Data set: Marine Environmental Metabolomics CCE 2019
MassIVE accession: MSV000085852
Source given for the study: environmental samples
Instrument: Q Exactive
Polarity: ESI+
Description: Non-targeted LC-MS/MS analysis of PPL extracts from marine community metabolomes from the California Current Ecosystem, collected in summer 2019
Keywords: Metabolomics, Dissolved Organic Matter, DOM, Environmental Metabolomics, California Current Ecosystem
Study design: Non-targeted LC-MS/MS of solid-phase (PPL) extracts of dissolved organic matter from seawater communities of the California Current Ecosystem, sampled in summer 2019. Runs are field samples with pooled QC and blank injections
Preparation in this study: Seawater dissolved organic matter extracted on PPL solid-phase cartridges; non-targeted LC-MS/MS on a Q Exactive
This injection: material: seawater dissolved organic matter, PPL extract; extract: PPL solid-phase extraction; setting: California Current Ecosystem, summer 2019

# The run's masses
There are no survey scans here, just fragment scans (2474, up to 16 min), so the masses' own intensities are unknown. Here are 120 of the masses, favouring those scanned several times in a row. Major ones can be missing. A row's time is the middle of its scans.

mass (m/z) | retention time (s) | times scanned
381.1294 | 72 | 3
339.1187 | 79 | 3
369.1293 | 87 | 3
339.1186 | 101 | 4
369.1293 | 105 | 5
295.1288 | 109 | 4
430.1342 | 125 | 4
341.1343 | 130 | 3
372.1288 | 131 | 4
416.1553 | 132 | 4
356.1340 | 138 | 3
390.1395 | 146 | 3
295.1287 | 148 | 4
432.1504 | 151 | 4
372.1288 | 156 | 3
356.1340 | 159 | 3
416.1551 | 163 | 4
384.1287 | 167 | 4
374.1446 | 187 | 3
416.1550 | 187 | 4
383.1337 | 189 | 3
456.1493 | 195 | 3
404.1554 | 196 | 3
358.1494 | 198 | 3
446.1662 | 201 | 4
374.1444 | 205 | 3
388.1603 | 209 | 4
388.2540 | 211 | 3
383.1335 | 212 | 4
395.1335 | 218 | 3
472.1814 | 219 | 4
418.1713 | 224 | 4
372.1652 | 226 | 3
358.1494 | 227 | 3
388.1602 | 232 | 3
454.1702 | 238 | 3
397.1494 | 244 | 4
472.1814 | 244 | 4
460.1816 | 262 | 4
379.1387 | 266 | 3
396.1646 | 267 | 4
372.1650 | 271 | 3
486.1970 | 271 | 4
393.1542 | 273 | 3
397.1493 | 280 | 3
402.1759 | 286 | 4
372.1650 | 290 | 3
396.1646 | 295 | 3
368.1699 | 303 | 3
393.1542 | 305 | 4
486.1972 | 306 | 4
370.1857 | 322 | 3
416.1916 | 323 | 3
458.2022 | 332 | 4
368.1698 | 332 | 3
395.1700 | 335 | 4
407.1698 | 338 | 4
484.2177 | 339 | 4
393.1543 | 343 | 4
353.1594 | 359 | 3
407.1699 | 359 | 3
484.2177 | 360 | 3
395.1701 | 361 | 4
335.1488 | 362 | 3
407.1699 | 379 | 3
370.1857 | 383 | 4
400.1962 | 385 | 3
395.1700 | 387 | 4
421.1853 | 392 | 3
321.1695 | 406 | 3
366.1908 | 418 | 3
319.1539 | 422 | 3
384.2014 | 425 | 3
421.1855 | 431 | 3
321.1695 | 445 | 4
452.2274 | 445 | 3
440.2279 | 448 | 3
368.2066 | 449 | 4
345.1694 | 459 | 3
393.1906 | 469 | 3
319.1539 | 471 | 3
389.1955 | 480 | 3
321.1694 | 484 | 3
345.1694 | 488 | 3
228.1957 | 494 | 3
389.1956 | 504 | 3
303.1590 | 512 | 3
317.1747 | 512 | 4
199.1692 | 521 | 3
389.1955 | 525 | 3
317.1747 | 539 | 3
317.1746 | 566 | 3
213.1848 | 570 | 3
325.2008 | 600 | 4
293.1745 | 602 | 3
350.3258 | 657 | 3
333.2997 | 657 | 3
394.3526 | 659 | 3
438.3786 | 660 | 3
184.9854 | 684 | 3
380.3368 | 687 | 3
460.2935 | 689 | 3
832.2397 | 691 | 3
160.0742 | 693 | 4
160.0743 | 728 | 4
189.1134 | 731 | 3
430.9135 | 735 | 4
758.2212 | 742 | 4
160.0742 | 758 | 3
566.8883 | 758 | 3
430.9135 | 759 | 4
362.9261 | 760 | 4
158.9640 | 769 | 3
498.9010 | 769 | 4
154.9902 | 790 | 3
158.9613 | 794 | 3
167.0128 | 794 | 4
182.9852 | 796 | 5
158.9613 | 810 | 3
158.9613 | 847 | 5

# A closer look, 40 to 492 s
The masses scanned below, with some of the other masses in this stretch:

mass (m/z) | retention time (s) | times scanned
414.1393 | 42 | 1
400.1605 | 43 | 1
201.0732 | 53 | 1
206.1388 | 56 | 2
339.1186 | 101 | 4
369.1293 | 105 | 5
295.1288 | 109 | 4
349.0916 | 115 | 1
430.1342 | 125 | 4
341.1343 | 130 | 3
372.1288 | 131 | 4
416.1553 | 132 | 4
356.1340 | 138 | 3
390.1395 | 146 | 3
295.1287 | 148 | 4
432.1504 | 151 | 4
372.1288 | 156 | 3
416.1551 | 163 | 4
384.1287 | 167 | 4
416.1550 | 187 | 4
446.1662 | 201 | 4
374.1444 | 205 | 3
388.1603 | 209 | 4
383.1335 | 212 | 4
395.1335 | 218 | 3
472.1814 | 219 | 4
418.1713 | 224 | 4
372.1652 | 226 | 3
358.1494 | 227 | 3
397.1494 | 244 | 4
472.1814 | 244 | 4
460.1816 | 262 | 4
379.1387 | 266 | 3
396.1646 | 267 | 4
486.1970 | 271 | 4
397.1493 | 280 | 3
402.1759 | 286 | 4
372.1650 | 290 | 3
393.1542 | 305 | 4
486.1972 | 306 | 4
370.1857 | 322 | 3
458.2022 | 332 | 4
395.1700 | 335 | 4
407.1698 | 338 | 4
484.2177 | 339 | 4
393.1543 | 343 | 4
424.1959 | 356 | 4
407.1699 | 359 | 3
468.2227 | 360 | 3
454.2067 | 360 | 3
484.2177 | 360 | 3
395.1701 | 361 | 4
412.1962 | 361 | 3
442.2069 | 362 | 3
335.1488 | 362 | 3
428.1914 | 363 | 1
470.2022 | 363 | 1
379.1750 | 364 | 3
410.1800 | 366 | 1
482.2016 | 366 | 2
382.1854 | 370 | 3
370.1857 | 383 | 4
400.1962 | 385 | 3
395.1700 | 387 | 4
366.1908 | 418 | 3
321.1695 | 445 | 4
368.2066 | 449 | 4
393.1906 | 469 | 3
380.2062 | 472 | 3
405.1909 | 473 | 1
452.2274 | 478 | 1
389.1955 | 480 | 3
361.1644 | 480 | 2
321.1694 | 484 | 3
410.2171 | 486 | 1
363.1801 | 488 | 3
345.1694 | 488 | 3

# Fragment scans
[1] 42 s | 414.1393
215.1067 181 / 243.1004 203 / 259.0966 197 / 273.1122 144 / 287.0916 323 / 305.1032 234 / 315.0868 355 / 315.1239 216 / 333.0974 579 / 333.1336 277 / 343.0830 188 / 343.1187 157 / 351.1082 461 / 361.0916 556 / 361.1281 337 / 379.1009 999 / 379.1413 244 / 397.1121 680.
Likely formula C18H20O10 ([M+NH4]+, ion C18H24NO10+).

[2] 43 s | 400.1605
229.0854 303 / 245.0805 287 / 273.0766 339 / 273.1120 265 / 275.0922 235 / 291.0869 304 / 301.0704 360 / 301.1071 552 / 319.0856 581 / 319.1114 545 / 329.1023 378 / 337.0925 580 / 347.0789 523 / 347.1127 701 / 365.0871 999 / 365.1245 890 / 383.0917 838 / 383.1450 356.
Likely formula C18H22O9 ([M+NH4]+, ion C18H26NO9+). Confidence 0.93.
Peak formulas, by exact mass: 273.0766 = C15H13O5+; 273.1120 = C16H17O4+; 275.0922 = C15H15O5+; 291.0869 = C15H15O6+; 301.1071 = C17H17O5+; 329.1023 = C18H17O6+; 337.0925 = C16H17O8+; 347.1127 = C18H19O7+ (loss of 2 H2O + NH3); 365.1245 = C18H21O8+ (loss of H2O + NH3)

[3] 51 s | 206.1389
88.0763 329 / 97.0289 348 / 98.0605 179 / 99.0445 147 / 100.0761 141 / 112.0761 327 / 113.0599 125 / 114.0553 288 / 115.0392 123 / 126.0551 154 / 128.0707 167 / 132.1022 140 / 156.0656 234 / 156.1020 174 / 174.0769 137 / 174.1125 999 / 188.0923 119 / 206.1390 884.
[M+H]+ of C9H19NO4; a weak lead is 4-(dimethylamino)-2-methoxy-6-methyloxane-3,5-diol, COC1OC(C)C(O)C(N(C)C)C1O or something close to it. Confidence 0.51.
Peak formulas, by exact mass: 88.0763 = C4H10NO+; 97.0289 = C5H5O2+; 98.0605 = C5H8NO+; 99.0445 = C5H7O2+; 100.0761 = C5H10NO+; 112.0761 = C6H10NO+; 113.0599 = C6H9O2+; 126.0551 = C6H8NO2+; 128.0707 = C6H10NO2+; 132.1022 = C6H14NO2+ (loss of C3H6O2); 156.1020 = C8H14NO2+; 174.1125 = C8H16NO3+ (loss of CH4O); 206.1390 = C9H20NO4+ precursor
Ranked candidates for C9H19NO4 [M+H]+: 4-(dimethylamino)-2-methoxy-6-methyloxane-3,5-diol, COC1OC(C)C(O)C(N(C)C)C1O: 0.18; other: 0.82

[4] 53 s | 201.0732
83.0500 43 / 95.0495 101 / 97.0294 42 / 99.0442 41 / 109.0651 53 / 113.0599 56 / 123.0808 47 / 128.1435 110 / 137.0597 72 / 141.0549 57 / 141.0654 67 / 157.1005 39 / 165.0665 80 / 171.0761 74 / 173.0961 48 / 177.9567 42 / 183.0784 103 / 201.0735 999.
Best ion formula, uncertain: C7H14NaO5+.

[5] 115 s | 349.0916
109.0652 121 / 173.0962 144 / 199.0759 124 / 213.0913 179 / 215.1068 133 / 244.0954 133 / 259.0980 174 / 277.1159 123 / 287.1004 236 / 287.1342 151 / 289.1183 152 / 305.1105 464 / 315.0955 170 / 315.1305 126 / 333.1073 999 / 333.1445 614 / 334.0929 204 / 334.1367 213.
Fragments with one fitting formula: 173.0962 C12H13O+, 109.0652 C7H9O+. No formula scored well. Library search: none.

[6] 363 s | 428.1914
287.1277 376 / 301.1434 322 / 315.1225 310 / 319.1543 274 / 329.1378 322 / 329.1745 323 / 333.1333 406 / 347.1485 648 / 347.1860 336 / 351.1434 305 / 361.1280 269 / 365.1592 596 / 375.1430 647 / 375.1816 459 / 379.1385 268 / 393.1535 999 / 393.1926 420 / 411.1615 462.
Likely formula C20H26O9 ([M+NH4]+, ion C20H30NO9+).

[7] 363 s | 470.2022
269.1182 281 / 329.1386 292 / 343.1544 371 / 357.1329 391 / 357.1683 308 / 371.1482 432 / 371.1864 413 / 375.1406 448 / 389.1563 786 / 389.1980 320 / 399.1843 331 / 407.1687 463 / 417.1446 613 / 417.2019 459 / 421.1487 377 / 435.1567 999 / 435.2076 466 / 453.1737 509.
The ion is C22H32NO10+.

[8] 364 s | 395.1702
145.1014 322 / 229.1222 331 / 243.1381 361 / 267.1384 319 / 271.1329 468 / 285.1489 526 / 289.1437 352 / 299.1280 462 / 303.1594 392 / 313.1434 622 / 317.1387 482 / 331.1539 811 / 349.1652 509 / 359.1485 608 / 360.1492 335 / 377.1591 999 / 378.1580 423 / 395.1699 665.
Likely formula C20H26O8 ([M+H]+, ion C20H27O8+). Confidence 0.87.
Peak formulas, by exact mass: 145.1014 = C11H13+; 229.1222 = C15H17O2+; 243.1381 = C16H19O2+; 267.1384 = C18H19O2+; 271.1329 = C17H19O3+; 285.1489 = C18H21O3+; 289.1437 = C17H21O4+; 299.1280 = C18H19O4+; 303.1594 = C18H23O4+ (loss of C2H4O4); 313.1434 = C19H21O4+; 317.1387 = C18H21O5+ (loss of C2H6O3); 331.1539 = C19H23O5+ (loss of CH2O2 + H2O); 349.1652 = C19H25O6+ (loss of CH2O2); 395.1699 = C20H27O8+ precursor

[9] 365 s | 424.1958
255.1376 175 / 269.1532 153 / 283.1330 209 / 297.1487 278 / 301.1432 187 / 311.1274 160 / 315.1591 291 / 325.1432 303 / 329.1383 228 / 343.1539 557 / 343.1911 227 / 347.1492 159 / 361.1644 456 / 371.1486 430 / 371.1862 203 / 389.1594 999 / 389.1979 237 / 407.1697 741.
Likely formula C21H26O8 ([M+NH4]+, ion C21H30NO8+).

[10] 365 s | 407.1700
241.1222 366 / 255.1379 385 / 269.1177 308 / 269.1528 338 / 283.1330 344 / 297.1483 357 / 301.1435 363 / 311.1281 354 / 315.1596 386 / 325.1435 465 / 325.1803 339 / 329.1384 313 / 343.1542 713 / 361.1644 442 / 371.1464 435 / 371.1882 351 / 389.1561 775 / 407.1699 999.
Likely formula C21H26O8 ([M+H]+, ion C21H27O8+). Confidence 0.84.
Peak formulas, by exact mass: 241.1222 = C16H17O2+; 255.1379 = C17H19O2+; 269.1177 = C17H17O3+; 283.1330 = C18H19O3+; 301.1435 = C18H21O4+; 311.1281 = C19H19O4+; 315.1596 = C19H23O4+ (loss of C2H4O4); 325.1435 = C20H21O4+; 329.1384 = C19H21O5+ (loss of C2H6O3); 343.1542 = C20H23O5+ (loss of CH2O2 + H2O); 407.1699 = C21H27O8+ precursor

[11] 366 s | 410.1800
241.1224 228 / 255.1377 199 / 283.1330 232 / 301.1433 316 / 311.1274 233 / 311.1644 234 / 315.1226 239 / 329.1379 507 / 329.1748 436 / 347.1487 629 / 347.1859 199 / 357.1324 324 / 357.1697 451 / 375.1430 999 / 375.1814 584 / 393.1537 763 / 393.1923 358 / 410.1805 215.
Likely formula C20H24O8 ([M+NH4]+, ion C20H28NO8+).

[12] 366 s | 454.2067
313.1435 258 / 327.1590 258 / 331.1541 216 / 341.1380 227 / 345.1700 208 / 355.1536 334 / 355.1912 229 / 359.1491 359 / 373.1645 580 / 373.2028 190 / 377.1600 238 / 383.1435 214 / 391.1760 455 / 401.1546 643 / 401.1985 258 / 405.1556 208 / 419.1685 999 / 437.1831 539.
Likely formula C22H28O9 ([M+NH4]+, ion C22H32NO9+). Confidence 0.97.
Peak formulas, by exact mass: 313.1435 = C19H21O4+; 327.1590 = C20H23O4+; 331.1541 = C19H23O5+; 345.1700 = C20H25O5+; 359.1491 = C20H23O6+; 373.1645 = C21H25O6+; 377.1600 = C20H25O7+ (loss of C2H7NO2); 391.1760 = C21H27O7+ (loss of CH5NO2); 405.1556 = C21H25O8+

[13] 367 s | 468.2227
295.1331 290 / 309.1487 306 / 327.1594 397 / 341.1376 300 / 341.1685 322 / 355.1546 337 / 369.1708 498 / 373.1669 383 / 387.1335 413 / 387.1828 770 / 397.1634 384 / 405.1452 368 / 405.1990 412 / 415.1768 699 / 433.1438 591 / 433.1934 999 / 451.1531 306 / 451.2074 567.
The ion is C23H34NO9+.

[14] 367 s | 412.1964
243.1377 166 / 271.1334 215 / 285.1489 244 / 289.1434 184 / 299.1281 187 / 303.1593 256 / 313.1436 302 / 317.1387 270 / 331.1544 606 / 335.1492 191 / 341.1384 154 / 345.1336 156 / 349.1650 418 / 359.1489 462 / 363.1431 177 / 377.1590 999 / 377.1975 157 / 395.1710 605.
Likely formula C20H26O8 ([M+NH4]+, ion C20H30NO8+). Confidence 0.98.
Peak formulas, by exact mass: 243.1377 = C16H19O2+; 271.1334 = C17H19O3+; 285.1489 = C18H21O3+; 289.1434 = C17H21O4+; 299.1281 = C18H19O4+; 303.1593 = C18H23O4+; 313.1436 = C19H21O4+; 317.1387 = C18H21O5+; 331.1544 = C19H23O5+; 335.1492 = C18H23O6+ (loss of C2H7NO2); 341.1384 = C20H21O5+; 345.1336 = C19H21O6+; 349.1650 = C19H25O6+ (loss of CH5NO2); 359.1489 = C20H23O6+ (loss of 2 H2O + NH3); 395.1710 = C20H27O8+ (loss of NH3)

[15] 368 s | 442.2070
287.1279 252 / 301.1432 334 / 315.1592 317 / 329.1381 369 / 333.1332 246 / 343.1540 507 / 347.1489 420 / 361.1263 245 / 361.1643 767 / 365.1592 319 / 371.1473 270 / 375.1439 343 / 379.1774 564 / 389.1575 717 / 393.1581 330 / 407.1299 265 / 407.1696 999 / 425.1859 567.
Likely formula C21H28O9 ([M+NH4]+, ion C21H32NO9+).

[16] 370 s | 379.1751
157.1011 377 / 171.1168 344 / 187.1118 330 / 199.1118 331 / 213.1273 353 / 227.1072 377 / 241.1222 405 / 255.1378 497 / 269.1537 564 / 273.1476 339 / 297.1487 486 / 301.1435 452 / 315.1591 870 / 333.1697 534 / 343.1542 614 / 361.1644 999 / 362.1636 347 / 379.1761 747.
Likely formula C20H26O7 ([M+H]+, ion C20H27O7+). Confidence 0.93.
Peak formulas, by exact mass: 157.1011 = C12H13+; 171.1168 = C13H15+; 187.1118 = C13H15O+; 199.1118 = C14H15O+; 213.1273 = C15H17O+; 227.1072 = C15H15O2+; 241.1222 = C16H17O2+; 255.1378 = C17H19O2+; 269.1537 = C18H21O2+; 297.1487 = C19H21O3+; 301.1435 = C18H21O4+ (loss of C2H6O3); 315.1591 = C19H23O4+ (loss of CH2O2 + H2O); 333.1697 = C19H25O5+ (loss of CH2O2); 343.1542 = C20H23O5+ (loss of 2 H2O); 379.1761 = C20H27O7+ precursor

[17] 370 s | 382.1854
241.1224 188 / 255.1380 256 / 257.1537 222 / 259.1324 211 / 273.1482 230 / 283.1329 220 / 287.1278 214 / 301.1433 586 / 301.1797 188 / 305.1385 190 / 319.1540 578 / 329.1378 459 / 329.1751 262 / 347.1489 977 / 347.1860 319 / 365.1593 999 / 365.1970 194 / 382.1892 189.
Likely formula C19H24O7 ([M+NH4]+, ion C19H28NO7+). Confidence 0.97.
Peak formulas, by exact mass: 241.1224 = C16H17O2+; 255.1380 = C17H19O2+; 257.1537 = C17H21O2+; 283.1329 = C18H19O3+; 287.1278 = C17H19O4+; 301.1433 = C18H21O4+; 305.1385 = C17H21O5+ (loss of C2H7NO2); 319.1540 = C18H23O5+ (loss of CH5NO2); 347.1489 = C19H23O6+ (loss of H2O + NH3); 382.1892 = C19H28NO7+ precursor

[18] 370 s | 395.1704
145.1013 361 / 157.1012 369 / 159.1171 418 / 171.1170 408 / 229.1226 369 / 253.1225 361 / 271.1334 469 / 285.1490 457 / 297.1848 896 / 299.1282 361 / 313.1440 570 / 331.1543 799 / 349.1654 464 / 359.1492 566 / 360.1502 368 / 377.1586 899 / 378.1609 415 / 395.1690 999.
Likely formula C20H26O8 ([M+H]+, ion C20H27O8+). Confidence 0.86.
Peak formulas, by exact mass: 145.1013 = C11H13+; 157.1012 = C12H13+; 159.1171 = C12H15+; 171.1170 = C13H15+; 229.1226 = C15H17O2+; 253.1225 = C17H17O2+; 271.1334 = C17H19O3+; 285.1490 = C18H21O3+; 299.1282 = C18H19O4+; 313.1440 = C19H21O4+; 331.1543 = C19H23O5+ (loss of CH2O2 + H2O); 349.1654 = C19H25O6+ (loss of CH2O2); 359.1492 = C20H23O6+ (loss of 2 H2O); 395.1690 = C20H27O8+ precursor

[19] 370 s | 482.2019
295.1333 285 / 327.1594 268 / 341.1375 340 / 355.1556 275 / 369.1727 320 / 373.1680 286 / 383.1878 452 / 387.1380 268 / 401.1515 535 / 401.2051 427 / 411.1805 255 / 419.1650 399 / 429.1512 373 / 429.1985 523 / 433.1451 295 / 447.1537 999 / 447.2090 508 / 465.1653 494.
Best ion formula, uncertain: C23H32NO10+.

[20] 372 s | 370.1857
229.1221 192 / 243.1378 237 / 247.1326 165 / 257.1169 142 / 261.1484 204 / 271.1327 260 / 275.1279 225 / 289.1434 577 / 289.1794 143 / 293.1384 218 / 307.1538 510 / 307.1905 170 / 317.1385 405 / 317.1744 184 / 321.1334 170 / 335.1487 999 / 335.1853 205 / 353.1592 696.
Likely formula C18H24O7 ([M+NH4]+, ion C18H28NO7+). Confidence 0.98.
Peak formulas, by exact mass: 229.1221 = C15H17O2+; 243.1378 = C16H19O2+; 247.1326 = C15H19O3+; 261.1484 = C16H21O3+; 271.1327 = C17H19O3+; 275.1279 = C16H19O4+; 289.1434 = C17H21O4+; 293.1384 = C16H21O5+ (loss of C2H7NO2); 307.1538 = C17H23O5+ (loss of CH5NO2); 317.1385 = C18H21O5+ (loss of 2 H2O + NH3); 321.1334 = C17H21O6+

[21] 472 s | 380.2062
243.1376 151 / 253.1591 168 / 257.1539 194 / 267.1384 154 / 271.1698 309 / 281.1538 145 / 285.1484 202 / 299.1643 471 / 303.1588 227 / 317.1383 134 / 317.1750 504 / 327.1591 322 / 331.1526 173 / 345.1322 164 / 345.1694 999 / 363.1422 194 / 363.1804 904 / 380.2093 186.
Likely formula C20H26O6 ([M+NH4]+, ion C20H30NO6+). Confidence 0.98.
Peak formulas, by exact mass: 253.1591 = C18H21O+; 257.1539 = C17H21O2+; 267.1384 = C18H19O2+; 271.1698 = C18H23O2+; 281.1538 = C19H21O2+; 285.1484 = C18H21O3+; 299.1643 = C19H23O3+; 317.1383 = C18H21O5+; 317.1750 = C19H25O4+ (loss of CH5NO2); 327.1591 = C20H23O4+ (loss of 2 H2O + NH3); 363.1804 = C20H27O6+ (loss of NH3); 380.2093 = C20H30NO6+ precursor

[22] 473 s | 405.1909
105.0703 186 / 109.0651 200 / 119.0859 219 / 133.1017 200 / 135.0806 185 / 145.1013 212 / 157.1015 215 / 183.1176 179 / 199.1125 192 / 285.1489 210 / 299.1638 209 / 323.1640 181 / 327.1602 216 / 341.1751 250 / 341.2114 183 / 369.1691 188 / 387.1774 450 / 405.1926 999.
Likely formula C22H28O7 ([M+H]+, ion C22H29O7+). Confidence 0.82.
Peak formulas, by exact mass: 105.0703 = C8H9+; 109.0651 = C7H9O+; 119.0859 = C9H11+; 133.1017 = C10H13+; 135.0806 = C9H11O+; 145.1013 = C11H13+; 157.1015 = C12H13+; 183.1176 = C14H15+; 199.1125 = C14H15O+; 285.1489 = C18H21O3+; 327.1602 = C20H23O4+ (loss of C2H6O3); 341.1751 = C21H25O4+ (loss of CH2O2 + H2O); 405.1926 = C22H29O7+ precursor

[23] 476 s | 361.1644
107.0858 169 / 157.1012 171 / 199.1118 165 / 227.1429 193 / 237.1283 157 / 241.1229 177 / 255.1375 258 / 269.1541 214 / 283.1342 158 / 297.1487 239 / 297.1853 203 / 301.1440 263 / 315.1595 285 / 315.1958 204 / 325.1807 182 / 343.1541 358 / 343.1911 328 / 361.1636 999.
Likely formula C20H24O6 ([M+H]+, ion C20H25O6+). Confidence 0.71.
Peak formulas, by exact mass: 107.0858 = C8H11+; 157.1012 = C12H13+; 199.1118 = C14H15O+; 227.1429 = C16H19O+; 237.1283 = C17H17O+; 241.1229 = C16H17O2+; 269.1541 = C18H21O2+ (loss of C2H4O4); 283.1342 = C18H19O3+ (loss of C2H6O3); 297.1487 = C19H21O3+ (loss of CH2O2 + H2O); 301.1440 = C18H21O4+ (loss of C2H4O2); 315.1595 = C19H23O4+ (loss of CH2O2); 343.1541 = C20H23O5+ (loss of H2O); 361.1636 = C20H25O6+ precursor

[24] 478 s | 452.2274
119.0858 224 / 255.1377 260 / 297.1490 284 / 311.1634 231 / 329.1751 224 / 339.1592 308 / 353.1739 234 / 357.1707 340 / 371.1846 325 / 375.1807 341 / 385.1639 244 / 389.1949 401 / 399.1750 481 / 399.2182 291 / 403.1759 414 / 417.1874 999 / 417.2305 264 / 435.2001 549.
Likely formula C23H30O8 ([M+NH4]+, ion C23H34NO8+).

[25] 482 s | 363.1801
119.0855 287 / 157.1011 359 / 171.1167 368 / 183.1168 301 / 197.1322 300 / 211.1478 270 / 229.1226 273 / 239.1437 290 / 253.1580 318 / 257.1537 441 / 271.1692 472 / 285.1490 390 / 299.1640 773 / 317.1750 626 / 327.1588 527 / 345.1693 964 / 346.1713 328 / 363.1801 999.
Likely formula C20H26O6 ([M+H]+, ion C20H27O6+). Confidence 0.94.
Peak formulas, by exact mass: 119.0855 = C9H11+; 157.1011 = C12H13+; 171.1167 = C13H15+; 183.1168 = C14H15+; 197.1322 = C15H17+; 211.1478 = C16H19+; 229.1226 = C15H17O2+; 239.1437 = C17H19O+; 257.1537 = C17H21O2+; 271.1692 = C18H23O2+ (loss of C2H4O4); 285.1490 = C18H21O3+ (loss of C2H6O3); 299.1640 = C19H23O3+ (loss of CH2O2 + H2O); 317.1750 = C19H25O4+ (loss of CH2O2); 363.1801 = C20H27O6+ precursor

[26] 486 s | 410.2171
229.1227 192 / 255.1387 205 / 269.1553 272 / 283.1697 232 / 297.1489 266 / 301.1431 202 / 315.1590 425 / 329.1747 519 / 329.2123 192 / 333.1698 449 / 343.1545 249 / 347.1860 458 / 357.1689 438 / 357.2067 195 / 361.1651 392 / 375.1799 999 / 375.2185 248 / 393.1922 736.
Likely formula C21H28O7 ([M+NH4]+, ion C21H32NO7+). Confidence 0.94.
Peak formulas, by exact mass: 229.1227 = C15H17O2+; 269.1553 = C18H21O2+; 283.1697 = C19H23O2+; 297.1489 = C19H21O3+; 315.1590 = C19H23O4+; 329.1747 = C20H25O4+; 333.1698 = C19H25O5+ (loss of C2H7NO2); 343.1545 = C20H23O5+; 347.1860 = C20H27O5+ (loss of CH5NO2); 361.1651 = C20H25O6+; 393.1922 = C21H29O7+ (loss of NH3)

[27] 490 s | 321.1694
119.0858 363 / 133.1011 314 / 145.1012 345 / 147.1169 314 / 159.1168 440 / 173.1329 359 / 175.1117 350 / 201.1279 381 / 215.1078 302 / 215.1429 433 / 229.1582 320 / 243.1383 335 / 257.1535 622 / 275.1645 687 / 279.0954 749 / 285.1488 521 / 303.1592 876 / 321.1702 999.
Likely formula C18H24O5 ([M+H]+, ion C18H25O5+). Confidence 0.86.
Peak formulas, by exact mass: 119.0858 = C9H11+; 133.1011 = C10H13+; 145.1012 = C11H13+; 147.1169 = C11H15+; 159.1168 = C12H15+; 173.1329 = C13H17+; 175.1117 = C12H15O+; 201.1279 = C14H17O+; 215.1078 = C14H15O2+; 215.1429 = C15H19O+; 243.1383 = C16H19O2+ (loss of C2H6O3); 257.1535 = C17H21O2+ (loss of CH2O2 + H2O); 275.1645 = C17H23O3+ (loss of CH2O2); 285.1488 = C18H21O3+ (loss of 2 H2O); 303.1592 = C18H23O4+ (loss of H2O); 321.1702 = C18H25O5+ precursor

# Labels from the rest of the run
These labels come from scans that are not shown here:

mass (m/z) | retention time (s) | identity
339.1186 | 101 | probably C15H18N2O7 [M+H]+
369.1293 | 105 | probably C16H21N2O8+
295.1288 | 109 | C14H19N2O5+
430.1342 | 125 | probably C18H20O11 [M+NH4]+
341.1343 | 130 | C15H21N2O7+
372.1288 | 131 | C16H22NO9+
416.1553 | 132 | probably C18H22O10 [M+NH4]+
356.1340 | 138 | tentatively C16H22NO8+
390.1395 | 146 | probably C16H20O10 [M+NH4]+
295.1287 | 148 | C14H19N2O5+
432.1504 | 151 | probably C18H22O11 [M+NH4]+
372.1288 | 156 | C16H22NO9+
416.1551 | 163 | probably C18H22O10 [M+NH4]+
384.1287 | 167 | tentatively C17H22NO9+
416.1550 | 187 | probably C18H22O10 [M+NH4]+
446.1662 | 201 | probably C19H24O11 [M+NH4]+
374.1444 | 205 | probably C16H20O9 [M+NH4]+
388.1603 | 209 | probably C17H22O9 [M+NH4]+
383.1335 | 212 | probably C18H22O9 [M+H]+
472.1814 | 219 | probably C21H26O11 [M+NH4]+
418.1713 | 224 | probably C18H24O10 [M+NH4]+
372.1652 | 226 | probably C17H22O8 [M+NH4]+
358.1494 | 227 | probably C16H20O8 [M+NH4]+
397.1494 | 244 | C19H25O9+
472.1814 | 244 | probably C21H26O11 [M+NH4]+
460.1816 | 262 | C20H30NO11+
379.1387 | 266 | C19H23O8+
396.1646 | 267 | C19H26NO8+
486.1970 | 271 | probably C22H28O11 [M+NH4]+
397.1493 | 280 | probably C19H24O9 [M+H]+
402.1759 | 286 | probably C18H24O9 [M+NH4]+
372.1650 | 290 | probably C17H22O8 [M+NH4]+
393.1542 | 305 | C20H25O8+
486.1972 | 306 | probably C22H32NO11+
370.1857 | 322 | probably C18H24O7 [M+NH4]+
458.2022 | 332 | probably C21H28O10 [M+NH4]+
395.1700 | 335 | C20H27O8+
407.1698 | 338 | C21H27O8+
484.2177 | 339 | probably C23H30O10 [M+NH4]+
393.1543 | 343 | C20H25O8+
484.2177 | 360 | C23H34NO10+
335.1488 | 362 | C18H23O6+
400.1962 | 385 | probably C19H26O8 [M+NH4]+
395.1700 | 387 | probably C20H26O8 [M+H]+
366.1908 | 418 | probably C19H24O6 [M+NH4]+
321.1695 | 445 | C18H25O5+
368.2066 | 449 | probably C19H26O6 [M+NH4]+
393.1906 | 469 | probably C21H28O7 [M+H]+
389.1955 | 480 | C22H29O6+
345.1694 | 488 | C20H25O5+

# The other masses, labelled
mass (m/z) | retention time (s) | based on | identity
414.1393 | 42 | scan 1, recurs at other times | probably C18H20O10 [M+NH4]+ (perhaps background, or a peak's tail)
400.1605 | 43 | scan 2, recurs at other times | probably C18H22O9 [M+NH4]+ (perhaps background, or a peak's tail)
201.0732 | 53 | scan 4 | tentatively C7H14NaO5+
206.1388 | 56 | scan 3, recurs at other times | tentatively 4-(dimethylamino)-2-methoxy-6-methyloxane-3,5-diol or an isomer, C9H19NO4 [M+H]+ (perhaps background, or a peak's tail)
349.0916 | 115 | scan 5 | unassigned
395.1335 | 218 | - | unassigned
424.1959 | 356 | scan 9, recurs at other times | probably C21H26O8 [M+NH4]+ (perhaps background, or a peak's tail)
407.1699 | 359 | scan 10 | probably C21H26O8 [M+H]+
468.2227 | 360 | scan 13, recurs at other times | probably C23H34NO9+ (perhaps background, or a peak's tail)
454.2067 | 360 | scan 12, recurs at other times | probably C22H28O9 [M+NH4]+ (perhaps background, or a peak's tail)
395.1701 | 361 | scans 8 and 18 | probably C20H26O8 [M+H]+
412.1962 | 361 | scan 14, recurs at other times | probably C20H26O8 [M+NH4]+ (perhaps background, or a peak's tail)
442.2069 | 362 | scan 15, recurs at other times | probably C21H28O9 [M+NH4]+ (perhaps background, or a peak's tail)
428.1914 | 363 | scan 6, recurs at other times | probably C20H26O9 [M+NH4]+ (perhaps background, or a peak's tail)
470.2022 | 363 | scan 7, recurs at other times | probably C22H32NO10+ (perhaps background, or a peak's tail)
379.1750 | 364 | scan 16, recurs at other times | probably C20H26O7 [M+H]+ (perhaps background, or a peak's tail)
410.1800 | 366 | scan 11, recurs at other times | probably C20H24O8 [M+NH4]+ (perhaps background, or a peak's tail)
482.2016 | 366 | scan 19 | tentatively C23H32NO10+
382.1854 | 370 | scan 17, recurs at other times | probably C19H24O7 [M+NH4]+ (perhaps background, or a peak's tail)
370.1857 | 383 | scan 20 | probably C18H24O7 [M+NH4]+
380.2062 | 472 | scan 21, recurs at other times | probably C20H26O6 [M+NH4]+ (perhaps background, or a peak's tail)
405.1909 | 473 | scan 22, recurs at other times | probably C22H28O7 [M+H]+ (perhaps background, or a peak's tail)
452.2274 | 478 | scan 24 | probably C23H30O8 [M+NH4]+
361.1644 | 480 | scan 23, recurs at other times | probably C20H24O6 [M+H]+ (perhaps background, or a peak's tail)
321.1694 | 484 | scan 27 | probably C18H24O5 [M+H]+
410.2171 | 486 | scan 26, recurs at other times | probably C21H28O7 [M+NH4]+ (perhaps background, or a peak's tail)
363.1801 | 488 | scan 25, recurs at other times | probably C20H26O6 [M+H]+ (perhaps background, or a peak's tail)